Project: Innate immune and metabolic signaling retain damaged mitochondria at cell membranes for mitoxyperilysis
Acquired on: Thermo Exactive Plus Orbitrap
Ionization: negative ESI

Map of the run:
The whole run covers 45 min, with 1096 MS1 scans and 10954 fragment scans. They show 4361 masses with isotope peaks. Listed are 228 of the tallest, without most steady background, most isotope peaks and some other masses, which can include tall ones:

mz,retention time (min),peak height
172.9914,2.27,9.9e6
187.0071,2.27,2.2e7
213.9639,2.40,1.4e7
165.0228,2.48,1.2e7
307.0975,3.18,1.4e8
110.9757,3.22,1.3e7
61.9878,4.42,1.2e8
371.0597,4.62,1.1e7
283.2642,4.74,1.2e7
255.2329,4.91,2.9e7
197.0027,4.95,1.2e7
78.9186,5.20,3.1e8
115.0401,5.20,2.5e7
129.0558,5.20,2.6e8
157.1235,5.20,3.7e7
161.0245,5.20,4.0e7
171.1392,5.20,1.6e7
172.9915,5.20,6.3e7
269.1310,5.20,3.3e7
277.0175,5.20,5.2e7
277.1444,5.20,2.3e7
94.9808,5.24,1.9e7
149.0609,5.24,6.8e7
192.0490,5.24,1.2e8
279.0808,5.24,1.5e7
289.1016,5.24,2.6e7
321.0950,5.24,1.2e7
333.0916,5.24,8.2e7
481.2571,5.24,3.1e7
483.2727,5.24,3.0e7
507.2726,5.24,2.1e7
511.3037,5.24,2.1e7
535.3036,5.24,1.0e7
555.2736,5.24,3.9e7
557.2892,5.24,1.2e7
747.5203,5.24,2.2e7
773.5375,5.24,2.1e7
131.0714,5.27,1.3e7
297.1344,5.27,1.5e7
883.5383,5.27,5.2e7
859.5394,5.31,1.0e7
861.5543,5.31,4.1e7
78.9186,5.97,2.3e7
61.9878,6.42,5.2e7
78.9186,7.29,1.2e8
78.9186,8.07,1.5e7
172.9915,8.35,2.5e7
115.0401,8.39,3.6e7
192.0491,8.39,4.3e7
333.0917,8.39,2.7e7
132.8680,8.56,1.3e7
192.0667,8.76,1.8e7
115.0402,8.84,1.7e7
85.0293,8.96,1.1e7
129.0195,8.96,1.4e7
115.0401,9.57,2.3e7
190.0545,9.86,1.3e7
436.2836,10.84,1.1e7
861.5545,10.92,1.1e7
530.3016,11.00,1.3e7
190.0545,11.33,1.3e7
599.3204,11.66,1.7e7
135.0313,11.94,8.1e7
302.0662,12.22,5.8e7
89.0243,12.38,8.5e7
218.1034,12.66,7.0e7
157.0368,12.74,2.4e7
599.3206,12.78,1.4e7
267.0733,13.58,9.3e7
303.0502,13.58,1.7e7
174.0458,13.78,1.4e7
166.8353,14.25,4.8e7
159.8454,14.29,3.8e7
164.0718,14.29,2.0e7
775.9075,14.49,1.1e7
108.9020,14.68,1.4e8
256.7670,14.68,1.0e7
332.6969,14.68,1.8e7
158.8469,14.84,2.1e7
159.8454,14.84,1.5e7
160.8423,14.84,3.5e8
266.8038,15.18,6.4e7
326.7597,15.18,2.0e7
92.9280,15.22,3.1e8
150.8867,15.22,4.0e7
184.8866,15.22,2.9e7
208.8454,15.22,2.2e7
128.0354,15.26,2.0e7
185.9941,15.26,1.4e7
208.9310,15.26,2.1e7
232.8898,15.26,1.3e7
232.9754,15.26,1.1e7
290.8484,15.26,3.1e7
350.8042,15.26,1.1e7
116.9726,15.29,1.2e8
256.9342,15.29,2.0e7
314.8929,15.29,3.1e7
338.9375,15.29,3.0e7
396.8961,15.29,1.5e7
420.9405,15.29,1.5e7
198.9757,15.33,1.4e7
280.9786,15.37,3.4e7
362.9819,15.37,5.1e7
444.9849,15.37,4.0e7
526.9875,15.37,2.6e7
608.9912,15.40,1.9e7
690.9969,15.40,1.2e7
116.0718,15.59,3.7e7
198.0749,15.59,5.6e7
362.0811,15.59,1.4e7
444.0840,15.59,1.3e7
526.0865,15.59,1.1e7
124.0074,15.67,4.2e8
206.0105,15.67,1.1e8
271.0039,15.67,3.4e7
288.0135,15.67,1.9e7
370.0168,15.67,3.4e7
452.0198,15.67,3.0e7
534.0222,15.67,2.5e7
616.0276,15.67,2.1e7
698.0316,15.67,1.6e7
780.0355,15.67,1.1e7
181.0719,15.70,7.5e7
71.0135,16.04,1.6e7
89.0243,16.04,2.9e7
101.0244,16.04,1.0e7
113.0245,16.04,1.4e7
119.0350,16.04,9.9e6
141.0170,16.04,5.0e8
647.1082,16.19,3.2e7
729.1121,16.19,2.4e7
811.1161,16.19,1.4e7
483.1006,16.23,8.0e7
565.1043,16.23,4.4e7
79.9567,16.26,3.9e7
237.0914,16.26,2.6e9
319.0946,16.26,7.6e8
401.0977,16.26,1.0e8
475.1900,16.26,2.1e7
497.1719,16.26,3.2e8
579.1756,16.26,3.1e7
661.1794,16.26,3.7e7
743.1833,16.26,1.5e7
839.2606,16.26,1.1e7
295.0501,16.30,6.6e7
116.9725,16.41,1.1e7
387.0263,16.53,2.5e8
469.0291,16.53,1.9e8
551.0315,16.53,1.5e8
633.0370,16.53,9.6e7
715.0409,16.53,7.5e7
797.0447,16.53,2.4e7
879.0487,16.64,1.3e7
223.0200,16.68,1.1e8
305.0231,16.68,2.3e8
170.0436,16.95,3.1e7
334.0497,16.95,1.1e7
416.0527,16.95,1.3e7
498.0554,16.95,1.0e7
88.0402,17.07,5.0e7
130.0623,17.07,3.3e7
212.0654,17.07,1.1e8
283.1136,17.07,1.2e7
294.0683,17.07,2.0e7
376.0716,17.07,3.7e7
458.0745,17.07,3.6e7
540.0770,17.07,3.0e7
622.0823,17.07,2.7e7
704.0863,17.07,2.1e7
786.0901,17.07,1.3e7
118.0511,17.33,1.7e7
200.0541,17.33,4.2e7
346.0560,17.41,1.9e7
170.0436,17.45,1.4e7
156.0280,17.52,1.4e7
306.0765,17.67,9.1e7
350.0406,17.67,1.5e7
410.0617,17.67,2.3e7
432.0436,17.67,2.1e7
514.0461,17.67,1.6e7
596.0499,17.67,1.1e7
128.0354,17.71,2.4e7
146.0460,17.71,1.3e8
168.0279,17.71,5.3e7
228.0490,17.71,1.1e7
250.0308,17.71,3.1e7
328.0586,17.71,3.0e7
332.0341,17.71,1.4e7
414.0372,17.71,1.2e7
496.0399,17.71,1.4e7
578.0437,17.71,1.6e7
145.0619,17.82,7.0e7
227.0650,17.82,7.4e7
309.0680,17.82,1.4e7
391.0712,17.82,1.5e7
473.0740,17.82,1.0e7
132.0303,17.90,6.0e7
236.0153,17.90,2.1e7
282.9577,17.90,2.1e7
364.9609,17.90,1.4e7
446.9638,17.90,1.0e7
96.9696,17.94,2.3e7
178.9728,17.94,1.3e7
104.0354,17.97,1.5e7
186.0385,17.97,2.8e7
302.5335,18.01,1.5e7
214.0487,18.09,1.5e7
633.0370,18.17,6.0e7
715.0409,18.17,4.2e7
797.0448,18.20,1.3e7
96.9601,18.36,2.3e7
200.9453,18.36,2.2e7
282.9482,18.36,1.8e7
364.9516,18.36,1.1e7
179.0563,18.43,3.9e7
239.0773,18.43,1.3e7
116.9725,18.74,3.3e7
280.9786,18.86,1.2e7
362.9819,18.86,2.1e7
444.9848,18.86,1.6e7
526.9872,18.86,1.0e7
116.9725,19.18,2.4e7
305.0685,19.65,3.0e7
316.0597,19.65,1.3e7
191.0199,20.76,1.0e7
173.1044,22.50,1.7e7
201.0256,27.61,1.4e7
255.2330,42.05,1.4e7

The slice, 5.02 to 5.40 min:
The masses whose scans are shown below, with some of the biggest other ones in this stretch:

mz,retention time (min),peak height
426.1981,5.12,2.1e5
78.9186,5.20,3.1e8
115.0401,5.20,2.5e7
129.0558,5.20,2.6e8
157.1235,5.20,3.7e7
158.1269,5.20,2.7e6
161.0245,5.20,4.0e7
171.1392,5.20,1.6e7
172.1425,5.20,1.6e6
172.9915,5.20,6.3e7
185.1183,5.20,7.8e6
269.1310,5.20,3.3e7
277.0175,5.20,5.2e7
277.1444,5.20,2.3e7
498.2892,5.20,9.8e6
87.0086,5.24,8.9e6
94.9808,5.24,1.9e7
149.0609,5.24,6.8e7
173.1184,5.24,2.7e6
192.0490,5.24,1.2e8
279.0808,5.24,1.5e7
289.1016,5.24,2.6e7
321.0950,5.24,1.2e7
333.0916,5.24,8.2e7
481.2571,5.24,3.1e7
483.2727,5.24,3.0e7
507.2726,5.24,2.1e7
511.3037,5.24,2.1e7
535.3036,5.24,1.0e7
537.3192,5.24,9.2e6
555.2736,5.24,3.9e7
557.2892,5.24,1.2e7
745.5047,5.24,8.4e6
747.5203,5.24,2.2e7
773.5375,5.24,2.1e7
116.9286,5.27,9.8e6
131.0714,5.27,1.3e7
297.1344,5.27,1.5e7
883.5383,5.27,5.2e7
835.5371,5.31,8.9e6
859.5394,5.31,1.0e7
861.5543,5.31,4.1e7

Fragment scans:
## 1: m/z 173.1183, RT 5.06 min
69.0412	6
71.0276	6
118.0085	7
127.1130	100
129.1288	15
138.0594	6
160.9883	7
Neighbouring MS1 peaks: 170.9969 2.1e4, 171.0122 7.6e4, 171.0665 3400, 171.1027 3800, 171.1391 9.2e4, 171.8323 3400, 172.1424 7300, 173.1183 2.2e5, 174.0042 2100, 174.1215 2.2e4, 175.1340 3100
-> Peaks explained: 129.1288 C8H17O-, 127.1130 C8H15O-. Composition C9H17O3-; not identified further. Estimated probability 0.97.

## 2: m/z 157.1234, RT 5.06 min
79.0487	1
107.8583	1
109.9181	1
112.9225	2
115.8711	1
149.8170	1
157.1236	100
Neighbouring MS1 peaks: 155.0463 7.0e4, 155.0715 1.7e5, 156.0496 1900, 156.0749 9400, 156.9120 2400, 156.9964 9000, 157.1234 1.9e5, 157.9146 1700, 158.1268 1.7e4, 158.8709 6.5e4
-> Composition C9H17O2-; not identified further.

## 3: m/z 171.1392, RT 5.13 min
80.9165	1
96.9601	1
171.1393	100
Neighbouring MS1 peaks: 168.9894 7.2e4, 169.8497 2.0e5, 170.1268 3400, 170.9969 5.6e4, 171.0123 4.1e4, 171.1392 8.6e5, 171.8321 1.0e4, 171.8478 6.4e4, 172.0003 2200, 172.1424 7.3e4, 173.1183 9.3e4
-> Ion formula probably C10H19O2-.

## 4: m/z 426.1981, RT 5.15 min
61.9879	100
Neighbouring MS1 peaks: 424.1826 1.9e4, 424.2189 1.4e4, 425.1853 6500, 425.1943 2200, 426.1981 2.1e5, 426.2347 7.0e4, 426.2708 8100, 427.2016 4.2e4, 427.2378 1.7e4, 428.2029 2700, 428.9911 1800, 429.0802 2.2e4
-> Ranked ion formulas (unconfirmed): C17H32NO11- 0.77.

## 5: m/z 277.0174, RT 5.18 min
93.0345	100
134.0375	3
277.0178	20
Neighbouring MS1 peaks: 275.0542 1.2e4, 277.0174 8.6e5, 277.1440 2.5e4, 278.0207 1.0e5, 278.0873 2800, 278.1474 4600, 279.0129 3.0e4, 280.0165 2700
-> Likely formula C13H10O5S ([M-H]-, ion C13H9O5S-). Estimated probability 0.78.
Structure candidates for C13H10O5S [M-H]-, most likely first: 2-phenoxycarbonylbenzenesulfonic acid, O=C(Oc1ccccc1)c1ccccc1S(=O)(=O)O: 0.31; 4-phenoxycarbonylbenzenesulfonic acid, O=C(Oc1ccccc1)c1ccc(S(=O)(=O)O)cc1: 0.08; none of these: 0.61

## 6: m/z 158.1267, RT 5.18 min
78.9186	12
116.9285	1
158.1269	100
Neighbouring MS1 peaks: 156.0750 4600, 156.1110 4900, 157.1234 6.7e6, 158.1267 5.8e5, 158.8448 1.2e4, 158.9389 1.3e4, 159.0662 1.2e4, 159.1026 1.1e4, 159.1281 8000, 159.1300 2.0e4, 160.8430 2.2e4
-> Ion formula probably C9H17O2-. What was isolated is the M+1 isotope of that ion.

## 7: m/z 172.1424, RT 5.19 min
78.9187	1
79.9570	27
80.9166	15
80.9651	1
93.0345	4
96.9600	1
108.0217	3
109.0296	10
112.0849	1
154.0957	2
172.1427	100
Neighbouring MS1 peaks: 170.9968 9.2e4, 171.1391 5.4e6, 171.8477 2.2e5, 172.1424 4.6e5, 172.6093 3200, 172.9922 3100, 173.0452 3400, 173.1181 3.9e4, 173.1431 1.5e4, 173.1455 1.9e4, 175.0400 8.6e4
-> Ion formula probably C10H19O2-. What was isolated is the M+1 isotope of that ion.

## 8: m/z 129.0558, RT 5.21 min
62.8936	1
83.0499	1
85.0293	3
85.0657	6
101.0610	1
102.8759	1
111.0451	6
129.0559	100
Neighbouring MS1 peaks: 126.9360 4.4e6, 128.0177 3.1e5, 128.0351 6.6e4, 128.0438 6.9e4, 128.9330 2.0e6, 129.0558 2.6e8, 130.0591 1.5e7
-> Composition C6H9O3-; not identified further. This scan alone may not settle the call. Estimated probability 0.98.

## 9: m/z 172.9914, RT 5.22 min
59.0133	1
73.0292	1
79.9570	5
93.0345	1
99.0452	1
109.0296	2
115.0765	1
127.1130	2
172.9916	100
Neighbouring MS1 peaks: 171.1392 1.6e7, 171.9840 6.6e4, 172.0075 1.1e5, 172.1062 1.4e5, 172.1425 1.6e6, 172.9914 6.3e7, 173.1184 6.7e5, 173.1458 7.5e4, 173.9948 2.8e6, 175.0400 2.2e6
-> Fragments: 109.0296 C6H5O2-, 73.0292 C3H5O2-, 59.0133 C2H3O2-. Likely formula C6H6O4S ([M-H]-, ion C6H5O4S-). Estimated probability 1.00. Likely class: Benzene and substituted derivatives.
Structure candidates for C6H6O4S [M-H]-, most likely first: Phenolsulfonic acid, O=S(=O)(O)c1ccc(O)cc1: 0.26; O-phenolsulfonic acid, O=S(=O)(O)c1ccccc1O: 0.23; m-Phenolsulfonic acid, O=S(=O)(O)c1cccc(O)c1: 0.10; none of these: 0.41

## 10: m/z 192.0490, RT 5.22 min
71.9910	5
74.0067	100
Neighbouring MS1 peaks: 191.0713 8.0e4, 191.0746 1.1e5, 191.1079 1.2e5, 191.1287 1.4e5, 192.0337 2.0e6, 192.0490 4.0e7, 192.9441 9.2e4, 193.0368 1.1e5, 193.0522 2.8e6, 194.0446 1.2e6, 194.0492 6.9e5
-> Likely formula C10H11NOS ([M-H]-, ion C10H10NOS-). Estimated probability 0.97. Likely class: Benzene and substituted derivatives.
Structure candidates for C10H11NOS [M-H]-, most likely first: N-ethanethioyl-2-phenylacetamide, CC(=S)NC(=O)Cc1ccccc1: 0.20; O=C(Cc1ccccc1)NC=CS (in silico): 0.10; none of these: 0.70

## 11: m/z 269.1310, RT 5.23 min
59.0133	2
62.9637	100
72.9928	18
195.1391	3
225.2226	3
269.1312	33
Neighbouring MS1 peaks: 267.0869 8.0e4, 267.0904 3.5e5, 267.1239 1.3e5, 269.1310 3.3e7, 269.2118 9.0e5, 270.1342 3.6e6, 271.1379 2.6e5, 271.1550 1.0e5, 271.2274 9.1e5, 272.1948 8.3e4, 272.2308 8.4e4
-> Ion formula probably C14H22O3P-. Estimated probability 0.57.
Structure candidates for C14H23O3P [M-H]-, most likely first: (2,4-ditert-butylphenyl) dihydrogen phosphite, CC(C)(C)c1ccc(OP(O)O)c(C(C)(C)C)c1: 0.13; (3,5-ditert-butylphenyl) dihydrogen phosphite, CC(C)(C)c1cc(OP(O)O)cc(C(C)(C)C)c1: 0.03; none of these: 0.84

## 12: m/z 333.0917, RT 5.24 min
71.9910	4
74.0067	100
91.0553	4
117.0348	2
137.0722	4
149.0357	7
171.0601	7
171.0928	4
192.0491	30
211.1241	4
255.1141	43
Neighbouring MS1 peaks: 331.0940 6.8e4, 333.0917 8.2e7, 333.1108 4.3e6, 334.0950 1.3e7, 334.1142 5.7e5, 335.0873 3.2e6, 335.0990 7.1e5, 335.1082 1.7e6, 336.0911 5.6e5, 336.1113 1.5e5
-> C16H18N2O4S, seen as [M-H]-. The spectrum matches Penicillin G, CC1(C)SC2C(NC(=O)Cc3ccccc3)C(=O)N2C1C(=O)O (MSI level 2). Class: Carboxylic acids and derivatives.

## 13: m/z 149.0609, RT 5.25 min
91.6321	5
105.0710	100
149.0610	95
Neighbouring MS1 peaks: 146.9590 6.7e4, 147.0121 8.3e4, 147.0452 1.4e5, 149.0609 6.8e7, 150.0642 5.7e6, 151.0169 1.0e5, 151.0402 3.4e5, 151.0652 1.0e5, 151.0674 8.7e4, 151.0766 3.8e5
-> Likely formula C9H10O2 ([M-H]-, ion C9H9O2-). This scan alone may not settle the call. Estimated probability 0.87.

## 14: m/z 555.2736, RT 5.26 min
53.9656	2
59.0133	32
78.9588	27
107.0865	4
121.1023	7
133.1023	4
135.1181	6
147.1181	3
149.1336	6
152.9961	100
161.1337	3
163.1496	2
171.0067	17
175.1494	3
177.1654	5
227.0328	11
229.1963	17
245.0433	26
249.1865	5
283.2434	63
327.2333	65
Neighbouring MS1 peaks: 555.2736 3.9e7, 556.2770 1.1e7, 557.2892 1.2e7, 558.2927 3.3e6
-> Fragments: 327.2333 C22H31O2-, 283.2434 C21H31-, 152.9961 C3H6O5P-. Level 3: LPG 22:6 | C28H45O9P | [M-H]-.

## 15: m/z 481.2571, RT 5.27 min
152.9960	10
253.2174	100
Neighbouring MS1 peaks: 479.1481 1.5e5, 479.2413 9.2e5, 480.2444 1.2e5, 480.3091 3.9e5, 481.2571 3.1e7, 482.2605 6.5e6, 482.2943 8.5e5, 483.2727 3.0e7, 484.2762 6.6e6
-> Assigned ions: 253.2174 C16H29O2-, 152.9960 C3H6O5P-. lysophosphatidylglycerol; LPG 16:1; C22H43O9P; [M-H]-.

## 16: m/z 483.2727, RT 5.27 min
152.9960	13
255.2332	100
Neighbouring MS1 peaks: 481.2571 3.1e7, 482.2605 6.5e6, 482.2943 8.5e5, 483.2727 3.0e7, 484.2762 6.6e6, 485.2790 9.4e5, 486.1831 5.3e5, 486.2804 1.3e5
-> Fragments: 255.2332 C16H31O2-, 152.9960 C3H6O5P-. Level 3: LPG 16:0 | C22H45O9P | [M-H]-.

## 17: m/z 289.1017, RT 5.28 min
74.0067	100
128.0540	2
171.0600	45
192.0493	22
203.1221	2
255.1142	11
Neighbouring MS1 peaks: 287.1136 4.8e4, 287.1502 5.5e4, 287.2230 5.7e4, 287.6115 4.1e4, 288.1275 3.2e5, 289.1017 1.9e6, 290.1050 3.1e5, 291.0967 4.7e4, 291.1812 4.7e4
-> Assigned ions: 255.1142 C15H15N2O2-, 192.0493 C10H10NOS-, 171.0600 C7H11N2OS-, 74.0067 C2H4NS-. Likely formula C15H18N2O2S ([M-H]-, ion C15H17N2O2S-). Estimated probability 0.99.
Structure candidates for C15H18N2O2S [M-H]-, most likely first: CC1(C)CN2C(=O)C(NC(=O)Cc3ccccc3)C2S1 (in silico): 0.20; none of these: 0.80

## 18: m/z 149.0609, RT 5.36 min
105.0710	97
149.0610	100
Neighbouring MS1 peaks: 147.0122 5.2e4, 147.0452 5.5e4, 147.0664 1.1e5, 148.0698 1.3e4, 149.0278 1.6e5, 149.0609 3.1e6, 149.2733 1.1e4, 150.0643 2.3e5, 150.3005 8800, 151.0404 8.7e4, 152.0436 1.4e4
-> Likely formula C9H10O2 ([M-H]-, ion C9H9O2-). This scan alone may not settle the call. Estimated probability 0.87.

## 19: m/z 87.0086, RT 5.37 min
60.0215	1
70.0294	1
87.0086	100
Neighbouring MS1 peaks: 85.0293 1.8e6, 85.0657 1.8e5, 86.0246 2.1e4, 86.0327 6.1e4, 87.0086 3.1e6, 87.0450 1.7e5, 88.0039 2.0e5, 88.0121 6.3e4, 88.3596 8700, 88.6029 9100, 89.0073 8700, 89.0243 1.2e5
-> Composition C3H3O3-; not identified further. May be an in-source fragment.

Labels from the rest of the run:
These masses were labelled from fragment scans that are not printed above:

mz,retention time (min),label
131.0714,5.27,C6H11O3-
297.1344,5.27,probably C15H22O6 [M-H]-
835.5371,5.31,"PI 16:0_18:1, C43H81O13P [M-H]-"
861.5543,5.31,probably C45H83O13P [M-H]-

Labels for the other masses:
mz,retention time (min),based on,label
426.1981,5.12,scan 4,unknown
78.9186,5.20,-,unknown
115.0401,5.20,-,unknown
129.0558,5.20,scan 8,probably C6H9O3-
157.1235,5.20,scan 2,probably C9H17O2-
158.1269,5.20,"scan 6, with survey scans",probably an isotope peak of 157.1235
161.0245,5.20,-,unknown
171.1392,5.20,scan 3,tentatively C10H19O2-
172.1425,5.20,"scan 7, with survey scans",probably an isotope peak of 171.1392
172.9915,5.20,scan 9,probably C6H6O4S [M-H]-
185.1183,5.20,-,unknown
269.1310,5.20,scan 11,tentatively C14H22O3P-
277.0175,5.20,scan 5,probably C13H10O5S [M-H]-
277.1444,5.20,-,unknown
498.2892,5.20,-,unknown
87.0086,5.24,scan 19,probably C3H3O3-
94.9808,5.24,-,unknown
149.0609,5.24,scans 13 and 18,probably C9H10O2 [M-H]-
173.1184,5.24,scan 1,C9H17O3-
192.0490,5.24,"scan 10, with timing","C10H10NOS-, probably an in-source fragment of the molecule that gives 333.0916 (putatively Penicillin G)"
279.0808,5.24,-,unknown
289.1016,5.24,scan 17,probably C15H18N2O2S [M-H]-
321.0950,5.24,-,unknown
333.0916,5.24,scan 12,"putatively Penicillin G, C16H18N2O4S [M-H]-"
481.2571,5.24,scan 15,"LPG 16:1, C22H43O9P [M-H]-"
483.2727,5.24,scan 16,"LPG 16:0, C22H45O9P [M-H]-"
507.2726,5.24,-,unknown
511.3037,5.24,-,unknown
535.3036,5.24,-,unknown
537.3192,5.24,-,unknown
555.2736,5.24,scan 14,"LPG 22:6, C28H45O9P [M-H]-"
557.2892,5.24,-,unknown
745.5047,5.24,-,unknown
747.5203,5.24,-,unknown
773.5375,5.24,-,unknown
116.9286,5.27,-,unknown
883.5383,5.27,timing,probably [M+Na-2H]- of the molecule that gives 861.5543 (C45H83O13P)
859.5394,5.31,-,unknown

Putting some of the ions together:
- At 5.24 min, 2 masses probably come from one molecule, putatively Penicillin G (C16H18N2O4S): 333.0916 [M-H]- and 192.0490 fragment.
- At 5.31 min, 2 masses probably come from one molecule, C45H83O13P: 861.5543 [M-H]- and 883.5383 [M+Na-2H]-.